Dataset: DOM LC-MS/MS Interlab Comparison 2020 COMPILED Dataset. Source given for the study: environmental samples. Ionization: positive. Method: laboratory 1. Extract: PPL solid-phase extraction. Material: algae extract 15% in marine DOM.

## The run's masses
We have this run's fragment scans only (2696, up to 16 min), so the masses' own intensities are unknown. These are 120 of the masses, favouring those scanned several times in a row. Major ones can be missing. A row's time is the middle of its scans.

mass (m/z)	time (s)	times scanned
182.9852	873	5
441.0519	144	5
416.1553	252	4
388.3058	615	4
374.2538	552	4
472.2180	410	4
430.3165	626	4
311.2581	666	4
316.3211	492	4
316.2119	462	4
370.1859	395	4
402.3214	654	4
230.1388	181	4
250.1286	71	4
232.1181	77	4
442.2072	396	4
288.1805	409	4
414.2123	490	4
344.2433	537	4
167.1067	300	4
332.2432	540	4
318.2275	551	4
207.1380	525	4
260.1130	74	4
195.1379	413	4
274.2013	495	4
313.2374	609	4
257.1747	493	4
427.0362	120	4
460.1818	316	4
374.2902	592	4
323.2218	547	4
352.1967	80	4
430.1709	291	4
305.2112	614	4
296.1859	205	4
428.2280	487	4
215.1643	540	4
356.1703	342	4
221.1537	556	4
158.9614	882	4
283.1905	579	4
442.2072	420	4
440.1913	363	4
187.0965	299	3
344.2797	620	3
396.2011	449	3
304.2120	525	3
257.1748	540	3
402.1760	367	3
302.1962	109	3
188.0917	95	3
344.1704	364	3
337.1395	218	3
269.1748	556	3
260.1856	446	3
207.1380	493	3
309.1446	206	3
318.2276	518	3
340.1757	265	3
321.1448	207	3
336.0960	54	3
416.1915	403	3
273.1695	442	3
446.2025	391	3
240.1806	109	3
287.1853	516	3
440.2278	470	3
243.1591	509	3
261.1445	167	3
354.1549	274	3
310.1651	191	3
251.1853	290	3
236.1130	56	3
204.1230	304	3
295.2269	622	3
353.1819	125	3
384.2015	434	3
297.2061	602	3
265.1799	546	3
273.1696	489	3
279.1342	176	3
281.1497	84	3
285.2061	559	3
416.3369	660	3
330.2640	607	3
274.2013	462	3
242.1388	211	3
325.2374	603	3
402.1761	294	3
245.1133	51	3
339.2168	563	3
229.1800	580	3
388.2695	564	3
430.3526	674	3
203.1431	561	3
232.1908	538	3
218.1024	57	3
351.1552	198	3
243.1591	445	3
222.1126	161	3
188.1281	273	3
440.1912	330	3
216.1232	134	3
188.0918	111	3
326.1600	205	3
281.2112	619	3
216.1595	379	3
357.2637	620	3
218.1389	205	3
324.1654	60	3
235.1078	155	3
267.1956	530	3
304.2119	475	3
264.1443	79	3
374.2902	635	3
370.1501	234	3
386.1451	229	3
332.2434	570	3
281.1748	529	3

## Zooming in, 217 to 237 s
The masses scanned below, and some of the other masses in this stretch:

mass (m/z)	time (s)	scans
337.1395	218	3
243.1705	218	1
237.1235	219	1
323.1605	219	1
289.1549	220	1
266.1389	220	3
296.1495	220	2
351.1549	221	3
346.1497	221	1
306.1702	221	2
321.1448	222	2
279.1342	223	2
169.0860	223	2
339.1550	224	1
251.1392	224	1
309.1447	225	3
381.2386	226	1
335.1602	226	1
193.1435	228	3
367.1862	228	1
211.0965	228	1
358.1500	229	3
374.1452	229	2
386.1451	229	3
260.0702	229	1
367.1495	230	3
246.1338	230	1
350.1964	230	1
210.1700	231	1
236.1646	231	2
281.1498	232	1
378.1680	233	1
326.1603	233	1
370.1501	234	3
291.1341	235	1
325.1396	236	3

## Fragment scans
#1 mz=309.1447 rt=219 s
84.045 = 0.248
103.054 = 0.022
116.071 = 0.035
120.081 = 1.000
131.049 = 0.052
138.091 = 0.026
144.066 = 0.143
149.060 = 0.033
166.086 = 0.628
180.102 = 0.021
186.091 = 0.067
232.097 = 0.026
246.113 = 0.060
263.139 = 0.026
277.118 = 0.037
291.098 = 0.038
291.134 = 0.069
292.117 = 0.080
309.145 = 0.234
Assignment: Level 3: related to the [M+H]+ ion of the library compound, CCC(=O)NC(Cc1ccccc1)C(=O)O, with +C3H5NO2 (+87.0320 Da). Likely C15H20N2O5, observed as [M+H]+. The formula is firmer than the structure.
Annotated peaks:
  309.145 precursor
  263.139 C14H19N2O3+ (CH2O2 lost)
  180.102 C10H14NO2+ (C5H7NO3 lost)
  166.086 C9H12NO2+ (C6H9NO3 lost)
  149.060 C9H9O2+ (C6H12N2O3 lost)
  144.066 C6H10NO3+ (C9H11NO2 lost)
  131.049 C9H7O+ (C6H14N2O4 lost)
  120.081 C8H10N+ (C7H11NO5 lost)
  103.054 C8H7+

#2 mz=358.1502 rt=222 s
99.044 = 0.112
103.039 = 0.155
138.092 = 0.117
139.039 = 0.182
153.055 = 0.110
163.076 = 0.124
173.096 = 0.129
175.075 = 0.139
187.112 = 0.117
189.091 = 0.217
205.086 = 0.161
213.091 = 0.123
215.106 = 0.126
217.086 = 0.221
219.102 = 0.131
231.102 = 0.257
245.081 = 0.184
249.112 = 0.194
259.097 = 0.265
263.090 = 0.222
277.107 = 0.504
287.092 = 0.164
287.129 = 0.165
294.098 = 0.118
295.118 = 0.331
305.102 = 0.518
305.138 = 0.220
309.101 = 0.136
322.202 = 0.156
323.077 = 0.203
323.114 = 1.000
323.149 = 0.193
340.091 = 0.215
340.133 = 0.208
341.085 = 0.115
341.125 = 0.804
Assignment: C16H24NO8+; most likely C16H20O8 as [M+NH4]+. No structure assigned.
Annotated peaks:
  323.114 C16H19O7+ (H2O + NH3 lost)
  305.102 C16H17O6+ (2 H2O + NH3 lost)
  295.118 C15H19O6+ (CH5NO2 lost)
  294.098 C14H16NO6+
  287.092 C16H15O5+
  277.107 C15H17O5+
  259.097 C15H15O4+
  249.112 C14H17O4+ (C2H7NO4 lost)
  245.081 C14H13O4+
  231.102 C14H15O3+
  219.102 C13H15O3+ (C3H9NO5 lost)
  217.086 C13H13O3+
  215.106 C14H15O2+
  213.091 C14H13O2+
  205.086 C12H13O3+ (C4H11NO5 lost)
  189.091 C12H13O2+ (C4H11NO6 lost)
  187.112 C13H15O+ (C3H9NO7 lost)
  175.075 C11H11O2+ (C5H13NO6 lost)
  173.096 C12H13O+ (C4H11NO7 lost)
  163.076 C10H11O2+ (C6H13NO6 lost)
  153.055 C8H9O3+
  139.039 C7H7O3+
  103.039 C4H7O3+
  99.044 C5H7O2+

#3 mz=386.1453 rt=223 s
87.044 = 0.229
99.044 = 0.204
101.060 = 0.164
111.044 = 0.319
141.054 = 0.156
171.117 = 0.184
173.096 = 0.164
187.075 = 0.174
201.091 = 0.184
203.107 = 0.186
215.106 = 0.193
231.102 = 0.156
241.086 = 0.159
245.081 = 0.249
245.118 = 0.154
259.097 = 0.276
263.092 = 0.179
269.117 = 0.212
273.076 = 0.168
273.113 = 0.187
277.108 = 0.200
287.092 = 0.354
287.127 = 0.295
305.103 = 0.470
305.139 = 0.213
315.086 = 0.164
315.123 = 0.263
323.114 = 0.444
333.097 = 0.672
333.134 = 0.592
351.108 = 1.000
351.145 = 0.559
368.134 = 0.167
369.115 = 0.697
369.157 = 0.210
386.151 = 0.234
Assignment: C17H24NO9+; most likely C17H20O9 as [M+NH4]+. No structure assigned.
Annotated peaks:
  368.134 C17H22NO8+ (H2O lost)
  351.108 C17H19O8+ (H2O + NH3 lost)
  333.097 C17H17O7+ (2 H2O + NH3 lost)
  315.086 C17H15O6+
  305.103 C16H17O6+
  287.092 C16H15O5+
  277.108 C15H17O5+ (C2H7NO4 lost)
  273.113 C16H17O4+
  273.076 C15H13O5+
  263.092 C14H15O5+ (C3H9NO4 lost)
  259.097 C15H15O4+
  245.118 C15H17O3+ (C2H7NO6 lost)
  245.081 C14H13O4+
  241.086 C15H13O3+
  231.102 C14H15O3+ (C3H9NO6 lost)
  215.106 C14H15O2+ (C3H9NO7 lost)
  203.107 C13H15O2+ (C4H9NO7 lost)
  201.091 C13H13O2+ (C4H11NO7 lost)
  187.075 C12H11O2+ (C5H13NO7 lost)
  173.096 C12H13O+
  171.117 C13H15+
  141.054 C7H9O3+
  111.044 C6H7O2+
  101.060 C5H9O2+
  99.044 C5H7O2+
  87.044 C4H7O2+

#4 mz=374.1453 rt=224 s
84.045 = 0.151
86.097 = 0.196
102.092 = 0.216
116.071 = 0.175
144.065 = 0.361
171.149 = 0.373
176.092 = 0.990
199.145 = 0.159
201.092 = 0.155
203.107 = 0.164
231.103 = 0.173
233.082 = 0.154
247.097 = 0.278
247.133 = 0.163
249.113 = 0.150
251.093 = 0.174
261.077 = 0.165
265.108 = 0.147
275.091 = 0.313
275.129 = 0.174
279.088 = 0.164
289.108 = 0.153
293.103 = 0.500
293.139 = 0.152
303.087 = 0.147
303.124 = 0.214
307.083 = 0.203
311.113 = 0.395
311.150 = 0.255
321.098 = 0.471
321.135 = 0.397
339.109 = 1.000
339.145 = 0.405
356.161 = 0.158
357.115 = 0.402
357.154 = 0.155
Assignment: Composition C16H24NO9+; not identified further.
Annotated peaks:
  339.109 C16H19O8+ (H2O + NH3 lost)
  311.113 C15H19O7+ (CH5NO2 lost)
  303.087 C16H15O6+
  293.103 C15H17O6+
  275.091 C15H15O5+
  265.108 C14H17O5+ (C2H7NO4 lost)
  261.077 C14H13O5+
  249.113 C14H17O4+ (C2H7NO5 lost)
  247.133 C15H19O3+ (CH5NO6 lost)
  247.097 C14H15O4+
  233.082 C13H13O4+
  203.107 C13H15O2+ (C3H9NO7 lost)
  201.092 C13H13O2+
  176.092 C7H14NO4+ (C9H10O5 lost)

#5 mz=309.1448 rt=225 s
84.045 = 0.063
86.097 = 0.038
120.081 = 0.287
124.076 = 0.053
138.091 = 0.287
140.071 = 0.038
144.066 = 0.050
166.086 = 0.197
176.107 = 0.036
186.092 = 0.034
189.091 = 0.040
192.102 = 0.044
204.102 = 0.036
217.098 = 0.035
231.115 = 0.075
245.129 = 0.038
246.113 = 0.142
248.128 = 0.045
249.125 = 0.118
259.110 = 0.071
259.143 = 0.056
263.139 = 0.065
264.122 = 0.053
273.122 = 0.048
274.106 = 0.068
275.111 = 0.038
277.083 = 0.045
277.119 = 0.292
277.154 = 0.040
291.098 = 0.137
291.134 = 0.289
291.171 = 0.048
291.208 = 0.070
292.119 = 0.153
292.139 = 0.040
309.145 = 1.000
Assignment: C15H21N2O5+; most likely C15H20N2O5 as [M+H]+. No structure assigned. Class: Carboxylic acids and derivatives.
Annotated peaks:
  309.145 precursor
  292.119 C15H18NO5+ (NH3 lost)
  291.134 C15H19N2O4+ (H2O lost)
  277.119 C14H17N2O4+ (CH4O lost)
  263.139 C14H19N2O3+ (CH2O2 lost)
  248.128 C14H18NO3+ (CH3NO2 lost)
  246.113 C14H16NO3+ (CH5NO2 lost)
  245.129 C14H17N2O2+ (CH2O2 + H2O lost)
  217.098 C12H13N2O2+ (C3H8O3 lost)
  204.102 C12H14NO2+ (C3H7NO3 lost)
  192.102 C11H14NO2+ (C4H7NO3 lost)
  189.091 C12H13O2+ (C3H8N2O3 lost)
  186.092 C12H12NO+ (C3H9NO4 lost)
  176.107 C11H14NO+ (C4H7NO4 lost)
  166.086 C9H12NO2+ (C6H9NO3 lost)
  144.066 C6H10NO3+ (C9H11NO2 lost)
  140.071 C7H10NO2+ (C8H11NO3 lost)
  138.091 C8H12NO+ (C7H9NO4 lost)
  124.076 C7H10NO+ (C8H11NO4 lost)
  120.081 C8H10N+ (C7H11NO5 lost)
  86.097 C5H12N+
  84.045 C4H6NO+

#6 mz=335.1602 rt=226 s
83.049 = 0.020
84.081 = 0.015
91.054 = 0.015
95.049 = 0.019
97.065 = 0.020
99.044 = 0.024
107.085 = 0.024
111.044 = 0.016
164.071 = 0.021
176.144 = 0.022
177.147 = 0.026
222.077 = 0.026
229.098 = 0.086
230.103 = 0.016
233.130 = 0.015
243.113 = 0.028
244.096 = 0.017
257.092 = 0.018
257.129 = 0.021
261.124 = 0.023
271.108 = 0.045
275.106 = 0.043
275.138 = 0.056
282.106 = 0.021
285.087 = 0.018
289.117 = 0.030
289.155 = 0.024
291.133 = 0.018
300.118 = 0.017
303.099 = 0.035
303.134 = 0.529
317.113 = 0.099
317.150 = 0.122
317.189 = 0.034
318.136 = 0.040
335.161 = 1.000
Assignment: Composition C17H23N2O5+; not identified further.
Annotated peaks:
  335.161 precursor
  317.150 C17H21N2O4+ (H2O lost)
  303.134 C16H19N2O4+ (CH4O lost)
  289.155 C16H21N2O3+ (CH2O2 lost)
  271.108 C15H15N2O3+
  261.124 C14H17N2O3+ (C3H6O2 lost)
  243.113 C14H15N2O2+ (C3H8O3 lost)
  229.098 C13H13N2O2+ (C4H10O3 lost)
  222.077 C11H12NO4+ (C6H11NO lost)
  176.144 C12H18N+ (C5H5NO5 lost)
  107.085 C8H11+
  99.044 C5H7O2+

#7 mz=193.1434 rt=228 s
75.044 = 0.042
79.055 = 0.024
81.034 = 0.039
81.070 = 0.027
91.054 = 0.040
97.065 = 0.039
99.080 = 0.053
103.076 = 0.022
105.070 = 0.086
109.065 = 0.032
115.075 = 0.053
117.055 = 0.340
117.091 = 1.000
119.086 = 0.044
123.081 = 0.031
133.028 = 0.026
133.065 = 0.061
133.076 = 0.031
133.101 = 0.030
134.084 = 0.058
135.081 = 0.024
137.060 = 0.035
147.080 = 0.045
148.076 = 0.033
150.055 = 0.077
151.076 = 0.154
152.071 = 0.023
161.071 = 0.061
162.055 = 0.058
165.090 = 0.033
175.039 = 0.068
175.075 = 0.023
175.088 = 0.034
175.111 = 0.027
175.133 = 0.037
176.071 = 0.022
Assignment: C9H21O4+; most likely C9H20O4 as [M+H]+. No structure assigned.
Annotated peaks:
  117.091 C6H13O2+ (C3H8O2 lost)
  115.075 C6H11O2+
  105.070 C8H9+
  99.080 C6H11O+
  75.044 C3H7O2+ (C6H14O2 lost)

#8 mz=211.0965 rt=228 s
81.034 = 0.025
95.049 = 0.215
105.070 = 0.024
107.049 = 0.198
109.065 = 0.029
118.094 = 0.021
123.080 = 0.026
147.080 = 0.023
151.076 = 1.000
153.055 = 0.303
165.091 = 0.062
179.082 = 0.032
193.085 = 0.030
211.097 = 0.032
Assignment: Composition C11H15O4+; not identified further.
Annotated peaks:
  211.097 precursor
  165.091 C10H13O2+ (CH2O2 lost)
  153.055 C8H9O3+ (C3H6O lost)
  151.076 C9H11O2+ (C2H4O2 lost)
  107.049 C7H7O+ (C4H8O3 lost)
  95.049 C6H7O+ (C5H8O3 lost)

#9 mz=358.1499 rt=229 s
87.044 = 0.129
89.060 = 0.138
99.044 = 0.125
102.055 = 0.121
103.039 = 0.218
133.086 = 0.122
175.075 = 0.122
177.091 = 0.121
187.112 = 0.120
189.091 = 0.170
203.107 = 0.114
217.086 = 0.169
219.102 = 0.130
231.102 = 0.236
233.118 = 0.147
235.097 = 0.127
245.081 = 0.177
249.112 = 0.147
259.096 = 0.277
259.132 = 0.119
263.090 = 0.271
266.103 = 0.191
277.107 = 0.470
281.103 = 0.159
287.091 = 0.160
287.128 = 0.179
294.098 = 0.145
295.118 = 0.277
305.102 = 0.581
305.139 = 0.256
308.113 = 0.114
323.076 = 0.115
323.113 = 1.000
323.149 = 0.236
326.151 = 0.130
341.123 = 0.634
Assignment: Composition C16H24NO8+; not identified further.
Annotated peaks:
  341.123 C16H21O8+ (NH3 lost)
  323.113 C16H19O7+ (H2O + NH3 lost)
  308.113 C15H18NO6+
  305.102 C16H17O6+ (2 H2O + NH3 lost)
  295.118 C15H19O6+ (CH5NO2 lost)
  294.098 C14H16NO6+
  287.091 C16H15O5+
  277.107 C15H17O5+
  266.103 C13H16NO5+ (C3H8O3 lost)
  259.096 C15H15O4+
  249.112 C14H17O4+ (C2H7NO4 lost)
  245.081 C14H13O4+
  235.097 C13H15O4+ (C3H9NO4 lost)
  233.118 C14H17O3+ (C2H7NO5 lost)
  231.102 C14H15O3+
  219.102 C13H15O3+ (C3H9NO5 lost)
  217.086 C13H13O3+
  203.107 C13H15O2+ (C3H9NO6 lost)
  189.091 C12H13O2+ (C4H11NO6 lost)
  187.112 C13H15O+ (C3H9NO7 lost)
  177.091 C11H13O2+ (C5H11NO6 lost)
  175.075 C11H11O2+ (C5H13NO6 lost)
  133.086 C6H13O3+
  103.039 C4H7O3+
  99.044 C5H7O2+
  89.060 C4H9O2+
  87.044 C4H7O2+

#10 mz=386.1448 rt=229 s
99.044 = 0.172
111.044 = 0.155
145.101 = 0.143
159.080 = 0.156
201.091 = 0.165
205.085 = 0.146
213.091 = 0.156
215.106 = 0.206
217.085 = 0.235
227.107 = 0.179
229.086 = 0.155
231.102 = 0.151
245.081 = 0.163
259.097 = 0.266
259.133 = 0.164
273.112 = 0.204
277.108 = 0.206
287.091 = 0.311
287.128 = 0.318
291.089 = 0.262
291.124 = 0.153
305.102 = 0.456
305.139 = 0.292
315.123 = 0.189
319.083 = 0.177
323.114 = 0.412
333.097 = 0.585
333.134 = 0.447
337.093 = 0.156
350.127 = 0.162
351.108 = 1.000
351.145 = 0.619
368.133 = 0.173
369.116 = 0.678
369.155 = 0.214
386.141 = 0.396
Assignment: C17H24NO9+; most likely C17H20O9 as [M+NH4]+. No structure assigned.
Annotated peaks:
  386.141 precursor
  368.133 C17H22NO8+ (H2O lost)
  351.108 C17H19O8+ (H2O + NH3 lost)
  333.097 C17H17O7+ (2 H2O + NH3 lost)
  305.102 C16H17O6+
  291.124 C16H19O5+ (CH5NO4 lost)
  287.091 C16H15O5+
  277.108 C15H17O5+ (C2H7NO4 lost)
  273.112 C16H17O4+
  259.133 C16H19O3+ (CH5NO6 lost)
  259.097 C15H15O4+
  245.081 C14H13O4+
  231.102 C14H15O3+ (C3H9NO6 lost)
  229.086 C14H13O3+
  227.107 C15H15O2+
  217.085 C13H13O3+ (C4H11NO6 lost)
  215.106 C14H15O2+ (C3H9NO7 lost)
  213.091 C14H13O2+
  205.085 C12H13O3+ (C5H11NO6 lost)
  201.091 C13H13O2+ (C4H11NO7 lost)
  159.080 C11H11O+
  145.101 C11H13+
  111.044 C6H7O2+
  99.044 C5H7O2+

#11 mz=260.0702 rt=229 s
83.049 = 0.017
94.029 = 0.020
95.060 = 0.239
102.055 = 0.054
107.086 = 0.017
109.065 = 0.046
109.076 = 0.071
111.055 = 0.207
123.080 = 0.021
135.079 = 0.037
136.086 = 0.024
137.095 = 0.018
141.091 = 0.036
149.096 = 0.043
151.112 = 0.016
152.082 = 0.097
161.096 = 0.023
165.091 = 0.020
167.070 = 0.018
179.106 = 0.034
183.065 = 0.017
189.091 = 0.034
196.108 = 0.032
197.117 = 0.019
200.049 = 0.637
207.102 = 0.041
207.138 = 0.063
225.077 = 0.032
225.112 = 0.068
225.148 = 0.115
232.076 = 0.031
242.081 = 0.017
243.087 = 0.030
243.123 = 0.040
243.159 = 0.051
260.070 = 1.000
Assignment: C9H14N3O4S+; most likely C9H13N3O4S as [M+H]+. No structure assigned. Class: Carboxylic acids and derivatives.
Annotated peaks:
  260.070 precursor
  232.076 C8H14N3O3S+ (CO lost)
  200.049 C7H10N3O2S+ (C2H4O2 lost)
  196.108 C9H14N3O2+ (O2S lost)
  152.082 C7H10N3O+ (C2H4O3S lost)
  141.091 C8H13O2+ (CHN3O2S lost)
  111.055 C5H7N2O+ (C4H7NO3S lost)
  109.076 C6H9N2+ (C3H5NO4S lost)
  109.065 C7H9O+ (C2H5N3O3S lost)
  102.055 C4H8NO2+ (C5H6N2O2S lost)
  95.060 C5H7N2+ (C4H7NO4S lost)

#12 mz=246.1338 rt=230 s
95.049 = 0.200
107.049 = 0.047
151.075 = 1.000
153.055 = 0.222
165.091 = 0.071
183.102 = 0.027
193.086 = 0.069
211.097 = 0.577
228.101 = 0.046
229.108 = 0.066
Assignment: C11H20NO5+; most likely C11H16O5 as [M+NH4]+. No structure assigned.
Annotated peaks:
  229.108 C11H17O5+ (NH3 lost)
  211.097 C11H15O4+ (H2O + NH3 lost)
  193.086 C11H13O3+ (2 H2O + NH3 lost)
  165.091 C10H13O2+
  153.055 C8H9O3+
  151.075 C9H11O2+
  107.049 C7H7O+
  95.049 C6H7O+ (C5H13NO4 lost)
Candidates for C11H16O5 [M+NH4]+, with the chance of each:
  4,7,10-trioxoundecanoic acid, CC(=O)CCC(=O)CCC(=O)CCC(=O)O (33%)
  other (67%)

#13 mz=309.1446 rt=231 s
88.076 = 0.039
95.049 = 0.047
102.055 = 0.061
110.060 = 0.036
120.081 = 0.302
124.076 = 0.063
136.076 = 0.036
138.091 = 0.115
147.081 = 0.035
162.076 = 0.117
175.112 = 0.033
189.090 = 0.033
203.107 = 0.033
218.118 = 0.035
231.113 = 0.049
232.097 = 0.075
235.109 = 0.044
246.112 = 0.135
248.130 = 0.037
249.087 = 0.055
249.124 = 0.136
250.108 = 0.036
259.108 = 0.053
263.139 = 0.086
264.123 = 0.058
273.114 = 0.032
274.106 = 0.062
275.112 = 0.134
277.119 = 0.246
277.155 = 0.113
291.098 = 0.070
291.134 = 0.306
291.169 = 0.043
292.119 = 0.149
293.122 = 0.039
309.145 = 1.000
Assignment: Composition C15H21N2O5+; not identified further.
Annotated peaks:
  309.145 precursor
  292.119 C15H18NO5+ (NH3 lost)
  291.134 C15H19N2O4+ (H2O lost)
  277.119 C14H17N2O4+ (CH4O lost)
  264.123 C14H18NO4+ (CH3NO lost)
  263.139 C14H19N2O3+ (CH2O2 lost)
  259.108 C14H15N2O3+
  250.108 C13H16NO4+ (C2H5NO lost)
  249.124 C13H17N2O3+ (C2H4O2 lost)
  249.087 C12H13N2O4+ (C3H8O lost)
  246.112 C14H16NO3+ (CH5NO2 lost)
  235.109 C12H15N2O3+ (C3H6O2 lost)
  232.097 C13H14NO3+ (C2H7NO2 lost)
  231.113 C13H15N2O2+ (C2H6O3 lost)
  218.118 C13H16NO2+ (C2H5NO3 lost)
  203.107 C13H15O2+ (C2H6N2O3 lost)
  175.112 C12H15O+ (C3H6N2O4 lost)
  162.076 C6H12NO4+ (C9H9NO lost)
  147.081 C10H11O+ (C5H10N2O4 lost)
  138.091 C8H12NO+ (C7H9NO4 lost)
  136.076 C8H10NO+ (C7H11NO4 lost)
  124.076 C7H10NO+ (C8H11NO4 lost)
  120.081 C8H10N+ (C7H11NO5 lost)
  110.060 C6H8NO+ (C9H13NO4 lost)
  102.055 C4H8NO2+
  95.049 C6H7O+
  88.076 C4H10NO+

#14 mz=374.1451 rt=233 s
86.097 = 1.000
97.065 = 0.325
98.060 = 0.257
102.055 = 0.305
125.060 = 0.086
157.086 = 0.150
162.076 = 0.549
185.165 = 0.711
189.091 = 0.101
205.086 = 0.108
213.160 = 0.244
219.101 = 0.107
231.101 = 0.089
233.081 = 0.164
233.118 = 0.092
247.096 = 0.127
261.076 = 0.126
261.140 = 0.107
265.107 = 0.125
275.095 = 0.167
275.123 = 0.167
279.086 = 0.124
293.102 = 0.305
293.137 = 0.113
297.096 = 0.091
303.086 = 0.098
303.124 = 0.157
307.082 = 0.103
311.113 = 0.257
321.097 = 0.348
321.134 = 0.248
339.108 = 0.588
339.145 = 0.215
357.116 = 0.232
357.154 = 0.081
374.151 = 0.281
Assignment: Composition C16H24NO9+; not identified further.
Annotated peaks:
  339.108 C16H19O8+ (H2O + NH3 lost)
  321.097 C16H17O7+ (2 H2O + NH3 lost)
  311.113 C15H19O7+ (CH5NO2 lost)
  307.082 C15H15O7+
  303.086 C16H15O6+
  297.096 C14H17O7+ (C2H7NO2 lost)
  293.102 C15H17O6+
  279.086 C14H15O6+
  265.107 C14H17O5+ (C2H7NO4 lost)
  261.076 C14H13O5+
  233.118 C14H17O3+ (C2H7NO6 lost)
  233.081 C13H13O4+
  231.101 C14H15O3+
  205.086 C12H13O3+ (C4H11NO6 lost)
  189.091 C12H13O2+ (C4H11NO7 lost)
  162.076 C6H12NO4+
  157.086 C8H13O3+
  125.060 C7H9O2+
  97.065 C6H9O+

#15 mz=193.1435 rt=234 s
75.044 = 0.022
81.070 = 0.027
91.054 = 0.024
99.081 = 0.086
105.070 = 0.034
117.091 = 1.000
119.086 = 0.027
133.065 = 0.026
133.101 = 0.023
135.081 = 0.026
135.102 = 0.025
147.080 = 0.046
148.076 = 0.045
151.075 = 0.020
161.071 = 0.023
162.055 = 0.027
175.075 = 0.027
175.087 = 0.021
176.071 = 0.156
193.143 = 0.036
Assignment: C9H21O4+; most likely C9H20O4 as [M+H]+. No structure assigned. Class: Organooxygen compounds.
Annotated peaks:
  193.143 precursor
  117.091 C6H13O2+ (C3H8O2 lost)
  99.081 C6H11O+

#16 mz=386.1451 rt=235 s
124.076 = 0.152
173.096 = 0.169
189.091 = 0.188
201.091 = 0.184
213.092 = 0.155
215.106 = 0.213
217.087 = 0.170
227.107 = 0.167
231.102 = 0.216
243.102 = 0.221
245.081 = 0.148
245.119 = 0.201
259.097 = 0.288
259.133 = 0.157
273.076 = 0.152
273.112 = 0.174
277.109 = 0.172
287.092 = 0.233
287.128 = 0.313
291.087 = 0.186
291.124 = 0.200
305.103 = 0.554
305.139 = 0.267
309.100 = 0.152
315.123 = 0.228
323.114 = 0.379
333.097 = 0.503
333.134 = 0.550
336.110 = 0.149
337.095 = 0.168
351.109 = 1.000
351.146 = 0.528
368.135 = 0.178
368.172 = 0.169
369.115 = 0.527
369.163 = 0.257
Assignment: C17H24NO9+; most likely C17H20O9 as [M+NH4]+. No structure assigned.
Annotated peaks:
  368.135 C17H22NO8+ (H2O lost)
  351.109 C17H19O8+ (H2O + NH3 lost)
  333.097 C17H17O7+ (2 H2O + NH3 lost)
  305.103 C16H17O6+
  291.124 C16H19O5+ (CH5NO4 lost)
  291.087 C15H15O6+
  287.092 C16H15O5+
  273.112 C16H17O4+
  273.076 C15H13O5+
  259.133 C16H19O3+ (CH5NO6 lost)
  259.097 C15H15O4+
  245.081 C14H13O4+
  243.102 C15H15O3+
  231.102 C14H15O3+ (C3H9NO6 lost)
  227.107 C15H15O2+
  217.087 C13H13O3+ (C4H11NO6 lost)
  215.106 C14H15O2+ (C3H9NO7 lost)
  213.092 C14H13O2+
  201.091 C13H13O2+ (C4H11NO7 lost)
  189.091 C12H13O2+ (C5H11NO7 lost)
  173.096 C12H13O+

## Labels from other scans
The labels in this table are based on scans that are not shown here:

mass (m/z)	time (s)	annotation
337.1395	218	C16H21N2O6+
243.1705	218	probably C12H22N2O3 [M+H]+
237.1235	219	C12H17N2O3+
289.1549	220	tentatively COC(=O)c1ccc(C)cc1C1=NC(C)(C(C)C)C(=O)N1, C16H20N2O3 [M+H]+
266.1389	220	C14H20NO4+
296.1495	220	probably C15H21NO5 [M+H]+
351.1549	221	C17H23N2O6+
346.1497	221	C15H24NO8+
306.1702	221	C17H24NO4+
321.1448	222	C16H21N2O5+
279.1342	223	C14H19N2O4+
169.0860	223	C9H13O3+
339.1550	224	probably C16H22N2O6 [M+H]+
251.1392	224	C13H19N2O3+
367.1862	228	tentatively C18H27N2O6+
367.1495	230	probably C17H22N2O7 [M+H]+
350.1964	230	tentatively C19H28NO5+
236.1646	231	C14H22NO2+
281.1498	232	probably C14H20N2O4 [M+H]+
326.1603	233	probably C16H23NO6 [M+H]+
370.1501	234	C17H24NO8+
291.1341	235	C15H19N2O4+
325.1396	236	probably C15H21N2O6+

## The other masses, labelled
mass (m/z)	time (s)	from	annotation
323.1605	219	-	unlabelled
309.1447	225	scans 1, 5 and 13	probably C15H20N2O5 [M+H]+
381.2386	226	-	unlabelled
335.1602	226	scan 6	C17H23N2O5+
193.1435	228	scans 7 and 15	probably C9H20O4 [M+H]+
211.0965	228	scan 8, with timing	probably [M+H-H2O]+ of the molecule that gives 246.1338 (C11H16O5)
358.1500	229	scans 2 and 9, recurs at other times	probably C16H20O8 [M+NH4]+ (perhaps background, or a peak's tail)
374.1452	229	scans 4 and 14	C16H24NO9+
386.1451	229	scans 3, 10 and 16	probably C17H20O9 [M+NH4]+
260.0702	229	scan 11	probably C9H13N3O4S [M+H]+
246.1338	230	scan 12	probably C11H16O5 [M+NH4]+
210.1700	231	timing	probably [M+NH4]+ of the molecule that gives 193.1435 (C9H20O4)
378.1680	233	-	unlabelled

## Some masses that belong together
- At 228 s, 2 masses probably come from one molecule, C9H20O4: 193.1435 [M+H]+ and 210.1700 [M+NH4]+.
- At 230 s, 2 masses probably come from one molecule, C11H16O5: 246.1338 [M+NH4]+ and 211.0965 [M+H-H2O]+.